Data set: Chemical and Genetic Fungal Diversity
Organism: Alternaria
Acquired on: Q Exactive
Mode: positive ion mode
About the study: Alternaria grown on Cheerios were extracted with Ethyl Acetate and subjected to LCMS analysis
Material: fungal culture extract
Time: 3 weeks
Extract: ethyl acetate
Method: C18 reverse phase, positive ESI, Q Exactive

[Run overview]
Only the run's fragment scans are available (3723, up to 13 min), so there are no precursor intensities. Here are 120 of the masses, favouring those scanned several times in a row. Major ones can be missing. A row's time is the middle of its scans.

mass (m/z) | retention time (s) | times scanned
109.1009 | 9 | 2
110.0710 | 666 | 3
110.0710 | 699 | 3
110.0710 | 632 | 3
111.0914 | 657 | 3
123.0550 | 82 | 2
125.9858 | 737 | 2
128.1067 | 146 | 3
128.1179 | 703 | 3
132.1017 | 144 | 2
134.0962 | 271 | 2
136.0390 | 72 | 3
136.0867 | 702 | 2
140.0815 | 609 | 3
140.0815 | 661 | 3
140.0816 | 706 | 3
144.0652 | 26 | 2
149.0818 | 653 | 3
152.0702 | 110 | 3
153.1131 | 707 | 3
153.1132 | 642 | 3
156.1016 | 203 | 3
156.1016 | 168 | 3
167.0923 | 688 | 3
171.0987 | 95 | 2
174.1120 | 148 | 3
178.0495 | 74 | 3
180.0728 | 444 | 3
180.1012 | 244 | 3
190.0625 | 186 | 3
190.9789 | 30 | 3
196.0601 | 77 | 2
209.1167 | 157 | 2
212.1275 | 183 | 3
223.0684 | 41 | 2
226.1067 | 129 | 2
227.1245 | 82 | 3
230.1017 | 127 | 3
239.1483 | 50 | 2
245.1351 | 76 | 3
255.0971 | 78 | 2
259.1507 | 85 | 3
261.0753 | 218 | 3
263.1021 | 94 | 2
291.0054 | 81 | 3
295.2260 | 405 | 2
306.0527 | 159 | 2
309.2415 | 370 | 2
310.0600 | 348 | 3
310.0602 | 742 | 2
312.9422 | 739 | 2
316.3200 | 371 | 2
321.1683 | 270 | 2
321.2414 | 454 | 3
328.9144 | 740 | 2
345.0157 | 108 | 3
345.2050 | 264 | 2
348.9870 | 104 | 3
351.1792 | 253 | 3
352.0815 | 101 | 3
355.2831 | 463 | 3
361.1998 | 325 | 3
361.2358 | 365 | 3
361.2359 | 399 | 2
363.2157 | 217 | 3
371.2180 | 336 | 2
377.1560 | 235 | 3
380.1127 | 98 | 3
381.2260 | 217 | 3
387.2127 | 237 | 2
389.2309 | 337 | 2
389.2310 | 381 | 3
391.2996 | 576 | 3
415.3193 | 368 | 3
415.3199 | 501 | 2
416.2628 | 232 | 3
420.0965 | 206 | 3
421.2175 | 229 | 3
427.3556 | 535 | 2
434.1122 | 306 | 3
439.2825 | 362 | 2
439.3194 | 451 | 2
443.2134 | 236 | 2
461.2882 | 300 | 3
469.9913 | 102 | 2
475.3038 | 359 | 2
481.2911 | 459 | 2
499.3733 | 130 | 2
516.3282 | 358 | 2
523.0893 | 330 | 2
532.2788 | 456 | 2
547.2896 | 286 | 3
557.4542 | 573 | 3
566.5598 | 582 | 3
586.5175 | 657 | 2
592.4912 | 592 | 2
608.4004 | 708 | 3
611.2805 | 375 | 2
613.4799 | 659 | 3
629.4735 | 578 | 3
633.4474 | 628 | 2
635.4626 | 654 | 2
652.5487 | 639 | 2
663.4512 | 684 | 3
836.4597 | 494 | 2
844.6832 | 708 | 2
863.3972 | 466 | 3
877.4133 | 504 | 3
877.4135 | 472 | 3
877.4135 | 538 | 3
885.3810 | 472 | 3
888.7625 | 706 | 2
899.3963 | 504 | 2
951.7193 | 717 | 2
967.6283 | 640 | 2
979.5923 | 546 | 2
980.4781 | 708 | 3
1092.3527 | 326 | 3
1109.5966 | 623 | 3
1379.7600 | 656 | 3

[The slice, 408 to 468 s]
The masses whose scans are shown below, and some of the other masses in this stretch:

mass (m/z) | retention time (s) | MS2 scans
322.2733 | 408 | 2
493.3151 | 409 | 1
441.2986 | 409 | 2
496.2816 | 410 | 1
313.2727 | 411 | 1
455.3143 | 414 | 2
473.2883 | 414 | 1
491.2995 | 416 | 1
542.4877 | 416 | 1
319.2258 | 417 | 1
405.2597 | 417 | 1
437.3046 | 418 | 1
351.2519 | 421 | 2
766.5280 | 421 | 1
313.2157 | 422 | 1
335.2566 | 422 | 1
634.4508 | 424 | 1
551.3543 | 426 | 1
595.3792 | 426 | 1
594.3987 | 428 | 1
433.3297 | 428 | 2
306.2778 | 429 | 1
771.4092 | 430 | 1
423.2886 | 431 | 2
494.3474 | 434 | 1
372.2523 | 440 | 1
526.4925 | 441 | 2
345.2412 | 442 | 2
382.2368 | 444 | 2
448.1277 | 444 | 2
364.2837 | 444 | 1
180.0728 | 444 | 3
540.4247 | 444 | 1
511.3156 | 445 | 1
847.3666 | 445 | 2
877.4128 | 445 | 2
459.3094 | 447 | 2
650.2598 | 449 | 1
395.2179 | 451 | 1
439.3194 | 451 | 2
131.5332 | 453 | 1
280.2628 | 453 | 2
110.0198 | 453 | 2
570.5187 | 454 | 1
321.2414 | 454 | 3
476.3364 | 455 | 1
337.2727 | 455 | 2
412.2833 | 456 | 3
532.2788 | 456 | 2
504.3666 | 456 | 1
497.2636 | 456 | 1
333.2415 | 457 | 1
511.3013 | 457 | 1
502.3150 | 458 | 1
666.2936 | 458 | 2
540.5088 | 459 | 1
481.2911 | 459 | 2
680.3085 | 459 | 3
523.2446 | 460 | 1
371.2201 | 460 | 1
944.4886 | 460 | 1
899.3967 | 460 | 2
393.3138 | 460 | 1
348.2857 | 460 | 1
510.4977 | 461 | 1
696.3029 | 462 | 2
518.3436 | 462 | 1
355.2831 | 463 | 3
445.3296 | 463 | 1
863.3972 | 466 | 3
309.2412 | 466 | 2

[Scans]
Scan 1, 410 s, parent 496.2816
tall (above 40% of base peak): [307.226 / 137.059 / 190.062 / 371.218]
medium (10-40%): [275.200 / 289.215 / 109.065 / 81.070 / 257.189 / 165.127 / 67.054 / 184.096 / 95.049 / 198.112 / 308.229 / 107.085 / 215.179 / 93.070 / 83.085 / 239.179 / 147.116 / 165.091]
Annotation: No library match. Tentative formulas, best first: C25H42N3O5S+ 0.12. By mass alone: 165.127 C11H17O+, 147.116 C11H15+, 109.065 C7H9O+, 107.085 C8H11+, 95.049 C6H7O+, 93.070 C7H9+, 83.085 C6H11+, 81.070 C6H9+, 67.054 C5H7+.

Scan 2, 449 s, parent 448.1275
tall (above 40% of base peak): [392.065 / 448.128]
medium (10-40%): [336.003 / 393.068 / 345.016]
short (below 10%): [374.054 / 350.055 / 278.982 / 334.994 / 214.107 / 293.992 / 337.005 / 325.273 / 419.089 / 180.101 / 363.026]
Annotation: Reads as metal adduct ion.

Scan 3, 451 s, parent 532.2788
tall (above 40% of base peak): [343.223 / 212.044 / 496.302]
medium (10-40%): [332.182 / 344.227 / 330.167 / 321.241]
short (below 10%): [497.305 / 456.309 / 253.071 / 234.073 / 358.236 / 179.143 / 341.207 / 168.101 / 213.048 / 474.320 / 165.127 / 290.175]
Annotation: Best ion formula, uncertain: C28H44ClNNaO5+.
Peak formulas, by exact mass: 212.044 = C8H12ClNNaO2+; 234.073 = C10H13NNaO4+; 321.241 = C20H33O3+; 330.167 = C17H25NNaO4+; 332.182 = C17H27NNaO4+; 343.223 = C20H32NaO3+ (C8H12ClNO2 lost); 358.236 = C22H32NO3+ (C6H12ClNaO2 lost); 456.309 = C28H42NO4+; 496.302 = C28H43NNaO5+ (HCl lost)

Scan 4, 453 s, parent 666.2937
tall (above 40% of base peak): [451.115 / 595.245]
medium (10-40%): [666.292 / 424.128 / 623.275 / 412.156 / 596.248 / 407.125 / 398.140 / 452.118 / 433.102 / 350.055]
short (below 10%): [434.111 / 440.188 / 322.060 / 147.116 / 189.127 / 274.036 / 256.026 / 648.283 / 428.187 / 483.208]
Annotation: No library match. No formula scored well. By mass alone: 147.116 C11H15+.

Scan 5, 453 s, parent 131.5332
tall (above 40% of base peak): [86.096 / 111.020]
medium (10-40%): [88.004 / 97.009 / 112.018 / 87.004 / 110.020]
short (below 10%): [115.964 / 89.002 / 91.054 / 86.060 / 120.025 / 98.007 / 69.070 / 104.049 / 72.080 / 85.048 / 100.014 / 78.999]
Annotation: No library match. No formula scored well.

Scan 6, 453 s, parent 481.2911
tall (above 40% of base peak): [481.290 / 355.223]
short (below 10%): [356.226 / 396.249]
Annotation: Ion C28H42NaO5+, likely [M+Na]+ of C28H42O5; structure open. Likely class: Prenol lipids.
Peak formulas, by exact mass: 355.223 = C21H32NaO3+ (C7H10O2 lost); 481.290 = C28H42NaO5+ precursor

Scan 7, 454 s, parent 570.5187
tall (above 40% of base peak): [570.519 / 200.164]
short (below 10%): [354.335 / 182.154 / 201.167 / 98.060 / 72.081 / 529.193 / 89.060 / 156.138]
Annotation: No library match. Tentative formulas, best first: C33H68N3O4+ 0.17.

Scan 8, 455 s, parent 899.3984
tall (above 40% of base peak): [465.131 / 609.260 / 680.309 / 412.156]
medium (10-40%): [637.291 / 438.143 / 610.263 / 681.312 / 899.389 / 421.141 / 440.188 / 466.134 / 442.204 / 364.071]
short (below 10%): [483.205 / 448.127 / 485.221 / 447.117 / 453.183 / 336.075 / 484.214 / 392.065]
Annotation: Best ion formula, uncertain: C42H68KO18+. This ion alone may not settle the call.
Peak formulas, by exact mass: 364.071 = C19H17KO5+•; 438.143 = C23H27KO6+•; 483.205 = C20H35O13+; 485.221 = C20H37O13+; 609.260 = C23H45O18+; 637.291 = C25H49O18+

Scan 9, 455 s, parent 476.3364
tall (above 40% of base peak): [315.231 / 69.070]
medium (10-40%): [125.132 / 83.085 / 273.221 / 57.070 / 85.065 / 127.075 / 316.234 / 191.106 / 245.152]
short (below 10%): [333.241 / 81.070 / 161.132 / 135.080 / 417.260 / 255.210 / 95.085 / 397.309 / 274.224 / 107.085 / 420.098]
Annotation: Appears at about the same time as scan 6, and the two masses fit one molecule, C28H42O5, as [M+Na]+ there and [M+NH4]+ here. [M+NH4]+ of C28H42O5; a weak lead is Chaxine B, CC(C)C(C)C=CC(C)C1CCC2C(=CC(=O)OC3(C)CCC(O)CC3=O)C(=O)CCC21C or something close to it.
Chance of each structure for C28H42O5 [M+NH4]+: Chaxine B, CC(C)C(C)C=CC(C)C1CCC2C(=CC(=O)OC3(C)CCC(O)CC3=O)C(=O)CCC21C, p=33%; CC(C)C(C)C=CC(C)C1CCC2C(=CC(=O)OC3CCC(C)(O)C(=O)C3)C(=O)CCC21C, p=14%; something else, p=53%
Peak formulas, by exact mass: 57.070 = C4H9+; 69.070 = C5H9+; 81.070 = C6H9+; 83.085 = C6H11+; 85.065 = C5H9O+; 95.085 = C7H11+; 107.085 = C8H11+; 125.132 = C9H17+; 127.075 = C7H11O2+; 135.080 = C9H11O+; 161.132 = C12H17+; 191.106 = C12H15O2+; 245.152 = C16H21O2+; 255.210 = C19H27+; 273.221 = C19H29O+; 315.231 = C21H31O2+ (C7H15NO3 lost); 333.241 = C21H33O3+ (C7H13NO2 lost); 397.309 = C27H41O2+ (CH5NO3 lost)

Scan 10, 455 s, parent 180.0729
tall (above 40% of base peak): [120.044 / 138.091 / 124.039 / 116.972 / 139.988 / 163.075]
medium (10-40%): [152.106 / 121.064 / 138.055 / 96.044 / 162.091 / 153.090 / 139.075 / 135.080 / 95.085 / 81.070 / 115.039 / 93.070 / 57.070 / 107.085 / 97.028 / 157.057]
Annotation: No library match. No formula scored well. By mass alone: 107.085 C8H11+, 97.028 C5H5O2+, 96.044 C5H6NO+, 57.070 C4H9+.

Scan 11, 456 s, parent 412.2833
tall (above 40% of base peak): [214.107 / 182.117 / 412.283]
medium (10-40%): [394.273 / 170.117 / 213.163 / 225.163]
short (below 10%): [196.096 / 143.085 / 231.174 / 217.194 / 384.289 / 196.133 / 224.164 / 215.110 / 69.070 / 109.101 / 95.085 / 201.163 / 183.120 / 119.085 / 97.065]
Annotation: The ion is C26H38NO3+. Likely class: Prenol lipids.
Peak formulas, by exact mass: 69.070 = C5H9+; 95.085 = C7H11+; 97.065 = C6H9O+; 109.101 = C8H13+; 119.085 = C9H11+; 143.085 = C11H11+; 170.117 = C9H16NO2+; 182.117 = C10H16NO2+; 196.096 = C10H14NO3+; 196.133 = C11H18NO2+; 201.163 = C15H21+; 213.163 = C16H21+ (C10H17NO3 lost); 217.194 = C16H25+ (C10H13NO3 lost); 224.164 = C13H22NO2+ (C13H16O lost); 225.163 = C17H21+ (C9H17NO3 lost); 231.174 = C16H23O+ (C10H15NO2 lost); 384.289 = C25H38NO2+ (CO lost); 394.273 = C26H36NO2+ (H2O lost); 412.283 = C26H38NO3+ precursor

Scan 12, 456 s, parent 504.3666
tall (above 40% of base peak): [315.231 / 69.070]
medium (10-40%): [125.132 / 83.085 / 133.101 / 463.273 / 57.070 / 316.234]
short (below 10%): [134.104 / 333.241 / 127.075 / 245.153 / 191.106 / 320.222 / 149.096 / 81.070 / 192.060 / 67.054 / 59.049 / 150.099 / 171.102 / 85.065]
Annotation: Ion C30H50NO5+, likely [M+NH4]+ of C30H46O5; structure open.
Peak formulas, by exact mass: 57.070 = C4H9+; 69.070 = C5H9+; 83.085 = C6H11+; 125.132 = C9H17+; 127.075 = C7H11O2+; 133.101 = C10H13+; 149.096 = C10H13O+; 191.106 = C12H15O2+; 245.153 = C16H21O2+; 315.231 = C21H31O2+ (C9H19NO3 lost); 320.222 = C19H30NO3+ (C11H20O2 lost); 333.241 = C21H33O3+ (C9H17NO2 lost)

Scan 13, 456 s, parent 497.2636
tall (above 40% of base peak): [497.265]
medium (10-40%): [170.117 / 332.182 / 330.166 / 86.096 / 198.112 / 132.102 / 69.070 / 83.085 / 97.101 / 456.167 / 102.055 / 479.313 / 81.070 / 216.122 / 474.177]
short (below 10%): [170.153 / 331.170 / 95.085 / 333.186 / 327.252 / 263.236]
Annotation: Appears at about the same time as scan 6, and together they fit one molecule, C28H42O5, as [M+Na]+ there and [M+K]+ here. From this scan alone: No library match. No formula scored well. By mass alone: 170.153 C10H20NO+, 170.117 C9H16NO2+, 132.102 C6H14NO2+, 102.055 C4H8NO2+, 97.101 C7H13+, 95.085 C7H11+, 86.096 C5H12N+, 83.085 C6H11+, 81.070 C6H9+, 69.070 C5H9+.

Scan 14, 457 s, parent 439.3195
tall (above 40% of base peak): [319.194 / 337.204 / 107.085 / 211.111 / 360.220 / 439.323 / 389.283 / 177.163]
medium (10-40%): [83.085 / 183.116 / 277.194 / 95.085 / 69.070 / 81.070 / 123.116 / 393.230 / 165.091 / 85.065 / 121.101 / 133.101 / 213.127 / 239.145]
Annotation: Best ion formula, uncertain: C29H43O3+. A better scan would help confirm this.
Peak formulas, by exact mass: 69.070 = C5H9+; 81.070 = C6H9+; 83.085 = C6H11+; 85.065 = C5H9O+; 95.085 = C7H11+; 107.085 = C8H11+; 121.101 = C9H13+; 123.116 = C9H15+; 133.101 = C10H13+; 165.091 = C10H13O2+; 177.163 = C13H21+; 183.116 = C14H15+; 211.111 = C15H15O+; 213.127 = C15H17O+; 277.194 = C21H25+ (C8H18O3 lost); 389.283 = C28H37O+; 439.323 = C29H43O3+ precursor

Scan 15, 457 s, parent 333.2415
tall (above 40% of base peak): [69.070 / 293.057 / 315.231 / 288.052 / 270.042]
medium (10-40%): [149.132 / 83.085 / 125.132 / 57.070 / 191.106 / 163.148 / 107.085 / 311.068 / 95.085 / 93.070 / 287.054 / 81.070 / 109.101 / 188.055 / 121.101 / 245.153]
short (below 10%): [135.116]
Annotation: Ion C21H33O3+, likely [M+H]+ of C21H32O3; structure open.
Chance of each structure for C21H32O3 [M+H]+: Demethylincisterol A3, CC(C)C(C)C=CC(C)C1CCC2C3=CC(=O)OC3(O)CCC21C, p=10%; Camphosterol A, CC(C=CC(C)C1CCC2C3=CC(=O)OC3CCC21C)C(C)CO, p=5%; something else, p=85%
Peak formulas, by exact mass: 57.070 = C4H9+; 69.070 = C5H9+; 81.070 = C6H9+; 83.085 = C6H11+; 93.070 = C7H9+; 95.085 = C7H11+; 107.085 = C8H11+; 109.101 = C8H13+; 121.101 = C9H13+; 125.132 = C9H17+; 135.116 = C10H15+ (C11H18O3 lost); 149.132 = C11H17+ (C10H16O3 lost); 163.148 = C12H19+ (C9H14O3 lost); 191.106 = C12H15O2+ (C9H18O lost); 245.153 = C16H21O2+ (C5H12O lost); 315.231 = C21H31O2+ (H2O lost)

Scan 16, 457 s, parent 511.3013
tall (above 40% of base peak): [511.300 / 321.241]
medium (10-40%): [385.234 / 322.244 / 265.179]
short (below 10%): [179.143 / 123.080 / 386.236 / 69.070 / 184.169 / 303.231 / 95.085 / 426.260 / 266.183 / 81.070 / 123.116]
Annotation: Ion C29H44NaO6+, likely [M+Na]+ of C29H44O6; structure open. A better scan would help confirm this.
Chance of each structure for C29H44O6 [M+Na]+: CC(C)C1=CC(=O)OC1C(O)C(C)C1CCC2C3CC(=O)C4CC(O)C(O)CC4(C)C3CCC12C, p=28%; something else, p=72%
Peak formulas, by exact mass: 123.080 = C8H11O+; 179.143 = C12H19O+; 265.179 = C16H25O3+; 321.241 = C20H33O3+ (C9H11NaO3 lost); 385.234 = C22H34NaO4+ (C7H10O2 lost); 511.300 = C29H44NaO6+ precursor

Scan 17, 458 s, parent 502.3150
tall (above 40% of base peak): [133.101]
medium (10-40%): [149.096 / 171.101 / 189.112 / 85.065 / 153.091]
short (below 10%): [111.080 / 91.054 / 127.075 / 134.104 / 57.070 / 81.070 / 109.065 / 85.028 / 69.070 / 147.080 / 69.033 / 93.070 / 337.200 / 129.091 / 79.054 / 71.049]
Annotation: Level 3: C29H40O6 | [M+NH4]+ | CCCc1ccc(C2OC(C(O)CO)C3OC(c4ccc(CCC)cc4)OC(CCC)C3O2)cc1 or isomer. Class: Benzenoids > Benzene and substituted derivatives.
Peak formulas, by exact mass: 79.054 = C6H7+; 85.065 = C5H9O+; 91.054 = C7H7+; 109.065 = C7H9O+; 133.101 = C10H13+; 147.080 = C10H11O+; 149.096 = C10H13O+; 153.091 = C9H13O2+; 171.101 = C9H15O3+; 189.112 = C9H17O4+

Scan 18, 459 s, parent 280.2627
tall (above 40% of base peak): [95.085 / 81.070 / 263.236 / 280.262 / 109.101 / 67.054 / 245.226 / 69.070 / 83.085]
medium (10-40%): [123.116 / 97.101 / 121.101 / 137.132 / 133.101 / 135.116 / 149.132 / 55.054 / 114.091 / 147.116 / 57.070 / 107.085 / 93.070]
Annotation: A weak lead: FA 18:2 amide, C18H33NO, [M+H]+.
Peak formulas, by exact mass: 55.054 = C4H7+; 57.070 = C4H9+; 67.054 = C5H7+; 69.070 = C5H9+; 81.070 = C6H9+ (C12H25NO lost); 83.085 = C6H11+ (C12H23NO lost); 93.070 = C7H9+ (C11H25NO lost); 95.085 = C7H11+ (C11H23NO lost); 97.101 = C7H13+ (C11H21NO lost); 107.085 = C8H11+ (C10H23NO lost); 109.101 = C8H13+ (C10H21NO lost); 114.091 = C6H12NO+ (C12H22 lost); 121.101 = C9H13+ (C9H21NO lost); 123.116 = C9H15+ (C9H19NO lost); 133.101 = C10H13+; 135.116 = C10H15+ (C8H19NO lost); 137.132 = C10H17+ (C8H17NO lost); 147.116 = C11H15+; 149.132 = C11H17+ (C7H17NO lost); 245.226 = C18H29+ (H2O + NH3 lost); 263.236 = C18H31O+ (NH3 lost); 280.262 = C18H34NO+ precursor

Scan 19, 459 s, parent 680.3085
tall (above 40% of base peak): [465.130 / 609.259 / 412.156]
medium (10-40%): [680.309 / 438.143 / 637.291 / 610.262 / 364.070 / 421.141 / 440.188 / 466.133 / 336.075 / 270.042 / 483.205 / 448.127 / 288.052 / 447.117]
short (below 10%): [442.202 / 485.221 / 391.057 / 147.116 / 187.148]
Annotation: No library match. No formula scored well. By mass alone: 147.116 C11H15+.

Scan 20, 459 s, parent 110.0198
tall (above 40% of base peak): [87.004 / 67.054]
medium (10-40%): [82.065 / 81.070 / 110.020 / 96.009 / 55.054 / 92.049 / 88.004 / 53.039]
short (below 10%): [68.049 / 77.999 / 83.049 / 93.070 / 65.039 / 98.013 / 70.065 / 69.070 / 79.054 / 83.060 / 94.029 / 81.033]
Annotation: Reads as inorganic or metal-containing ion. A better scan would help confirm this.

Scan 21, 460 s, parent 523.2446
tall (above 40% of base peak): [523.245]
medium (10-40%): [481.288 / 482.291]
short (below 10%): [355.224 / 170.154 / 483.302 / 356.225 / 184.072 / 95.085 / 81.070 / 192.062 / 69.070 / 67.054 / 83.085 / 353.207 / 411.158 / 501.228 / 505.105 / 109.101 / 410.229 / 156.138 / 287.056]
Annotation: Elutes with scan 17, and together they fit one molecule, C29H40O6, as [M+NH4]+ there and [M+K]+ here. From this scan alone: Best ion formula, uncertain: C32H36NaO5+. This ion alone may not settle the call.

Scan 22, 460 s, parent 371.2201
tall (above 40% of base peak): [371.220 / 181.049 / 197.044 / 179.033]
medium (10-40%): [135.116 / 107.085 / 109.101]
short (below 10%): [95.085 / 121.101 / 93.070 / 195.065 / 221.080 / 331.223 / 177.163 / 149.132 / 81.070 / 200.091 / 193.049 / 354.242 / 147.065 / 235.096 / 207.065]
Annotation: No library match. No formula scored well. By mass alone: 149.132 C11H17+, 135.116 C10H15+, 121.101 C9H13+, 109.101 C8H13+, 107.085 C8H11+, 95.085 C7H11+, 93.070 C7H9+, 81.070 C6H9+.

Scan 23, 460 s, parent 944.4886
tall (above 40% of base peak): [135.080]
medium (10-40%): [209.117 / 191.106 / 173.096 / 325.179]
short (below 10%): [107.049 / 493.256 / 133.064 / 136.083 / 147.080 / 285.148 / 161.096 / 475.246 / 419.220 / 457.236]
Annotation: Ion C57H70NO11+, likely [M+NH4]+ of C57H66O11; structure open.
Chance of each structure for C57H66O11 [M+NH4]+: CC(C)(c1ccc(OCC(O)CO)cc1)c1ccc(OCC(O)COc2ccc(C(C)(C)c3ccc(OCC(O)COc4ccc(C(C)(C)c5ccc(OCC6CO6)cc5)cc4)cc3)cc2)cc1 (in silico), p=16%; something else, p=84%
Peak formulas, by exact mass: 107.049 = C7H7O+; 133.064 = C9H9O+; 135.080 = C9H11O+; 173.096 = C12H13O+; 191.106 = C12H15O2+; 209.117 = C12H17O3+; 325.179 = C21H25O3+; 493.256 = C30H37O6+

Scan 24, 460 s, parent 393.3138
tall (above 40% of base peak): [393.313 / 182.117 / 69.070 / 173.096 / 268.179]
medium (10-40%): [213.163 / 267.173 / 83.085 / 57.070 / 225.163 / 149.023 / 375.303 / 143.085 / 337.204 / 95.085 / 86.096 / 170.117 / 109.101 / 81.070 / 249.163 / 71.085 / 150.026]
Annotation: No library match. No formula scored well. Precursor loses H2O to 375.303. By mass alone: 170.117 C9H16NO2+, 143.085 C11H11+, 109.101 C8H13+, 95.085 C7H11+, 86.096 C5H12N+, 83.085 C6H11+, 81.070 C6H9+, 71.085 C5H11+, 69.070 C5H9+, 57.070 C4H9+.

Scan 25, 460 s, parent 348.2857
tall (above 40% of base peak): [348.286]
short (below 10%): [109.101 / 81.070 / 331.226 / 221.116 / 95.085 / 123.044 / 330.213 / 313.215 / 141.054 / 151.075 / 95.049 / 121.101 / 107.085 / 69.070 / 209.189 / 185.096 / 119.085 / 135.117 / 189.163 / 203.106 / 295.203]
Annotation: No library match. No formula scored well. By mass alone: 141.054 C7H9O3+, 135.117 C10H15+, 123.044 C7H7O2+, 121.101 C9H13+, 119.085 C9H11+, 109.101 C8H13+, 107.085 C8H11+, 95.085 C7H11+, 95.049 C6H7O+, 81.070 C6H9+, 69.070 C5H9+.

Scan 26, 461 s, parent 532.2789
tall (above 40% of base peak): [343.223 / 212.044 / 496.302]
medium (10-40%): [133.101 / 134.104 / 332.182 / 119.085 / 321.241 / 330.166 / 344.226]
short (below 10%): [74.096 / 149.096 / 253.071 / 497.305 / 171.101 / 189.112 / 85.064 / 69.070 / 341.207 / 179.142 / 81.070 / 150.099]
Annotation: Best ion formula, uncertain: C28H44ClNNaO5+.
Peak formulas, by exact mass: 74.096 = C4H12N+; 85.064 = C5H9O+; 119.085 = C9H11+; 133.101 = C10H13+; 149.096 = C10H13O+; 171.101 = C9H15O3+; 189.112 = C9H17O4+; 212.044 = C8H12ClNNaO2+; 321.241 = C20H33O3+; 330.166 = C17H25NNaO4+; 332.182 = C17H27NNaO4+; 343.223 = C20H32NaO3+ (C8H12ClNO2 lost); 496.302 = C28H43NNaO5+ (HCl lost)

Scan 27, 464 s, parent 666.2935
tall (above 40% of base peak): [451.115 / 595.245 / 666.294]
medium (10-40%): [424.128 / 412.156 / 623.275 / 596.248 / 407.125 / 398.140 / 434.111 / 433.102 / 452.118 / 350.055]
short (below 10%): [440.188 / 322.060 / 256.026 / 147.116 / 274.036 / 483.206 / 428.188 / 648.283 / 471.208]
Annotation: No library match. No formula scored well. By mass alone: 147.116 C11H15+.

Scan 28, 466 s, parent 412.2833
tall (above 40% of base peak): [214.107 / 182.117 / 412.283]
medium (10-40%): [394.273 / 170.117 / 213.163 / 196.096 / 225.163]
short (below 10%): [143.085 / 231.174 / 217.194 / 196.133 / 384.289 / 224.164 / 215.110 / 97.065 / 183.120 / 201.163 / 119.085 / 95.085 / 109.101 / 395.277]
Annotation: The ion is C26H38NO3+.
Peak formulas, by exact mass: 95.085 = C7H11+; 97.065 = C6H9O+; 109.101 = C8H13+; 119.085 = C9H11+; 143.085 = C11H11+; 170.117 = C9H16NO2+; 182.117 = C10H16NO2+; 196.096 = C10H14NO3+; 196.133 = C11H18NO2+; 201.163 = C15H21+; 213.163 = C16H21+ (C10H17NO3 lost); 217.194 = C16H25+ (C10H13NO3 lost); 224.164 = C13H22NO2+ (C13H16O lost); 225.163 = C17H21+ (C9H17NO3 lost); 231.174 = C16H23O+ (C10H15NO2 lost); 384.289 = C25H38NO2+ (CO lost); 394.273 = C26H36NO2+ (H2O lost); 412.283 = C26H38NO3+ precursor

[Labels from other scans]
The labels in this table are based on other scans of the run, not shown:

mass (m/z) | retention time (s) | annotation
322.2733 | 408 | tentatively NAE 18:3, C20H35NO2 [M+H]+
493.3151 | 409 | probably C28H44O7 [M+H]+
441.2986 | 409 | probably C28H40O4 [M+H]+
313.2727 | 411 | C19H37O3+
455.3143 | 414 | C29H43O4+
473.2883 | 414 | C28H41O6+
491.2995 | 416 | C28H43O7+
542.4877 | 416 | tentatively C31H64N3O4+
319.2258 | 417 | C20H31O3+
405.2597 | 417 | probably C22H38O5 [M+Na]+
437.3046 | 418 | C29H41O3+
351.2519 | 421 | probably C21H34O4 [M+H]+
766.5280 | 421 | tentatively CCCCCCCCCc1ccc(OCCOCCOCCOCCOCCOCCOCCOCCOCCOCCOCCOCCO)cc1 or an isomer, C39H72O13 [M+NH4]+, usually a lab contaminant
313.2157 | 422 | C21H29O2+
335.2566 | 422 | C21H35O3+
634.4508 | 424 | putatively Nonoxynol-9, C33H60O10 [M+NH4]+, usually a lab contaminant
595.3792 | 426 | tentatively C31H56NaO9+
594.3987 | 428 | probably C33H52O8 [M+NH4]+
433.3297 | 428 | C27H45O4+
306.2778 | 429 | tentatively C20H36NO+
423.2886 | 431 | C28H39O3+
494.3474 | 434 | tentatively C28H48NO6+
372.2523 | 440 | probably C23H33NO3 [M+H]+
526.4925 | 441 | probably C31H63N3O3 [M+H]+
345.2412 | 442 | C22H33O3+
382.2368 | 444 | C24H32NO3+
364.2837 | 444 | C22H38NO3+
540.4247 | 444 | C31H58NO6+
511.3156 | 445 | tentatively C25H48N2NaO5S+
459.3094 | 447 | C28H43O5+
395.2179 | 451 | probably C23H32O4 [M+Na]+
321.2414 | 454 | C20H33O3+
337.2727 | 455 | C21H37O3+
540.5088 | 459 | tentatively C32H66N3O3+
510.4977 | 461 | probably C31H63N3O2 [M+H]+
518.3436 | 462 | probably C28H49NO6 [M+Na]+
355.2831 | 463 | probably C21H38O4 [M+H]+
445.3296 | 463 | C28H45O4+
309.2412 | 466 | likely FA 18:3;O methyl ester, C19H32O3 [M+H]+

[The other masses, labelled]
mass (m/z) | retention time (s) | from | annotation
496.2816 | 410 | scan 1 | no label
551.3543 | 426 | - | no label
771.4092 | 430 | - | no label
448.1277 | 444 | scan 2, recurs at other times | probably a metal adduct ion (perhaps background, or a peak's tail)
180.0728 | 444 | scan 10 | no label
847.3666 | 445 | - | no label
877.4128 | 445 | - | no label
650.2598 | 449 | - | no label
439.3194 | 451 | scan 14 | tentatively C29H43O3+
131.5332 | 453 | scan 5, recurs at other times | no label (perhaps background, or a peak's tail)
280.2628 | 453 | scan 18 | tentatively FA 18:2 amide, C18H33NO [M+H]+
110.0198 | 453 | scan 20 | probably an inorganic or metal-containing ion
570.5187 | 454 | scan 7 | no label
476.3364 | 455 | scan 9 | tentatively Chaxine B or an isomer, C28H42O5 [M+NH4]+
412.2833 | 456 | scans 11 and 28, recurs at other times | C26H38NO3+ (perhaps background, or a peak's tail)
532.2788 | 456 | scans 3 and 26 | tentatively C28H44ClNNaO5+
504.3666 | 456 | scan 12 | probably C30H46O5 [M+NH4]+
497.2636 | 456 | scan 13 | no label
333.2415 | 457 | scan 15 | probably C21H32O3 [M+H]+
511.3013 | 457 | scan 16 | probably C29H44O6 [M+Na]+
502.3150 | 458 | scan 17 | tentatively CCCc1ccc(C2OC(C(O)CO)C3OC(c4ccc(CCC)cc4)OC(CCC)C3O2)cc1 or an isomer, C29H40O6 [M+NH4]+
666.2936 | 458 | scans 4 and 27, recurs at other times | no label (perhaps background, or a peak's tail)
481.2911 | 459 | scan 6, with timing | probably [M+Na]+ of the molecule that gives 476.3364 (tentatively Chaxine B or an isomer)
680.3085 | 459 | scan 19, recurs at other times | no label (perhaps background, or a peak's tail)
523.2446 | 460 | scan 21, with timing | tentatively C32H36NaO5+, though it may just be [M+K]+ of the molecule that gives 502.3150 (C29H40O6)
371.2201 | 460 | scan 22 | no label
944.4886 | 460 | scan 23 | probably C57H66O11 [M+NH4]+
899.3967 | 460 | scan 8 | tentatively C42H68KO18+
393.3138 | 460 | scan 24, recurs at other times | no label (perhaps background, or a peak's tail)
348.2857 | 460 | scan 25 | no label
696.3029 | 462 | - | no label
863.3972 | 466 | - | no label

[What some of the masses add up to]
- At 455 s, 2 masses probably come from one molecule, tentatively Chaxine B or an isomer (C28H42O5): 476.3364 [M+NH4]+ and 481.2911 [M+Na]+.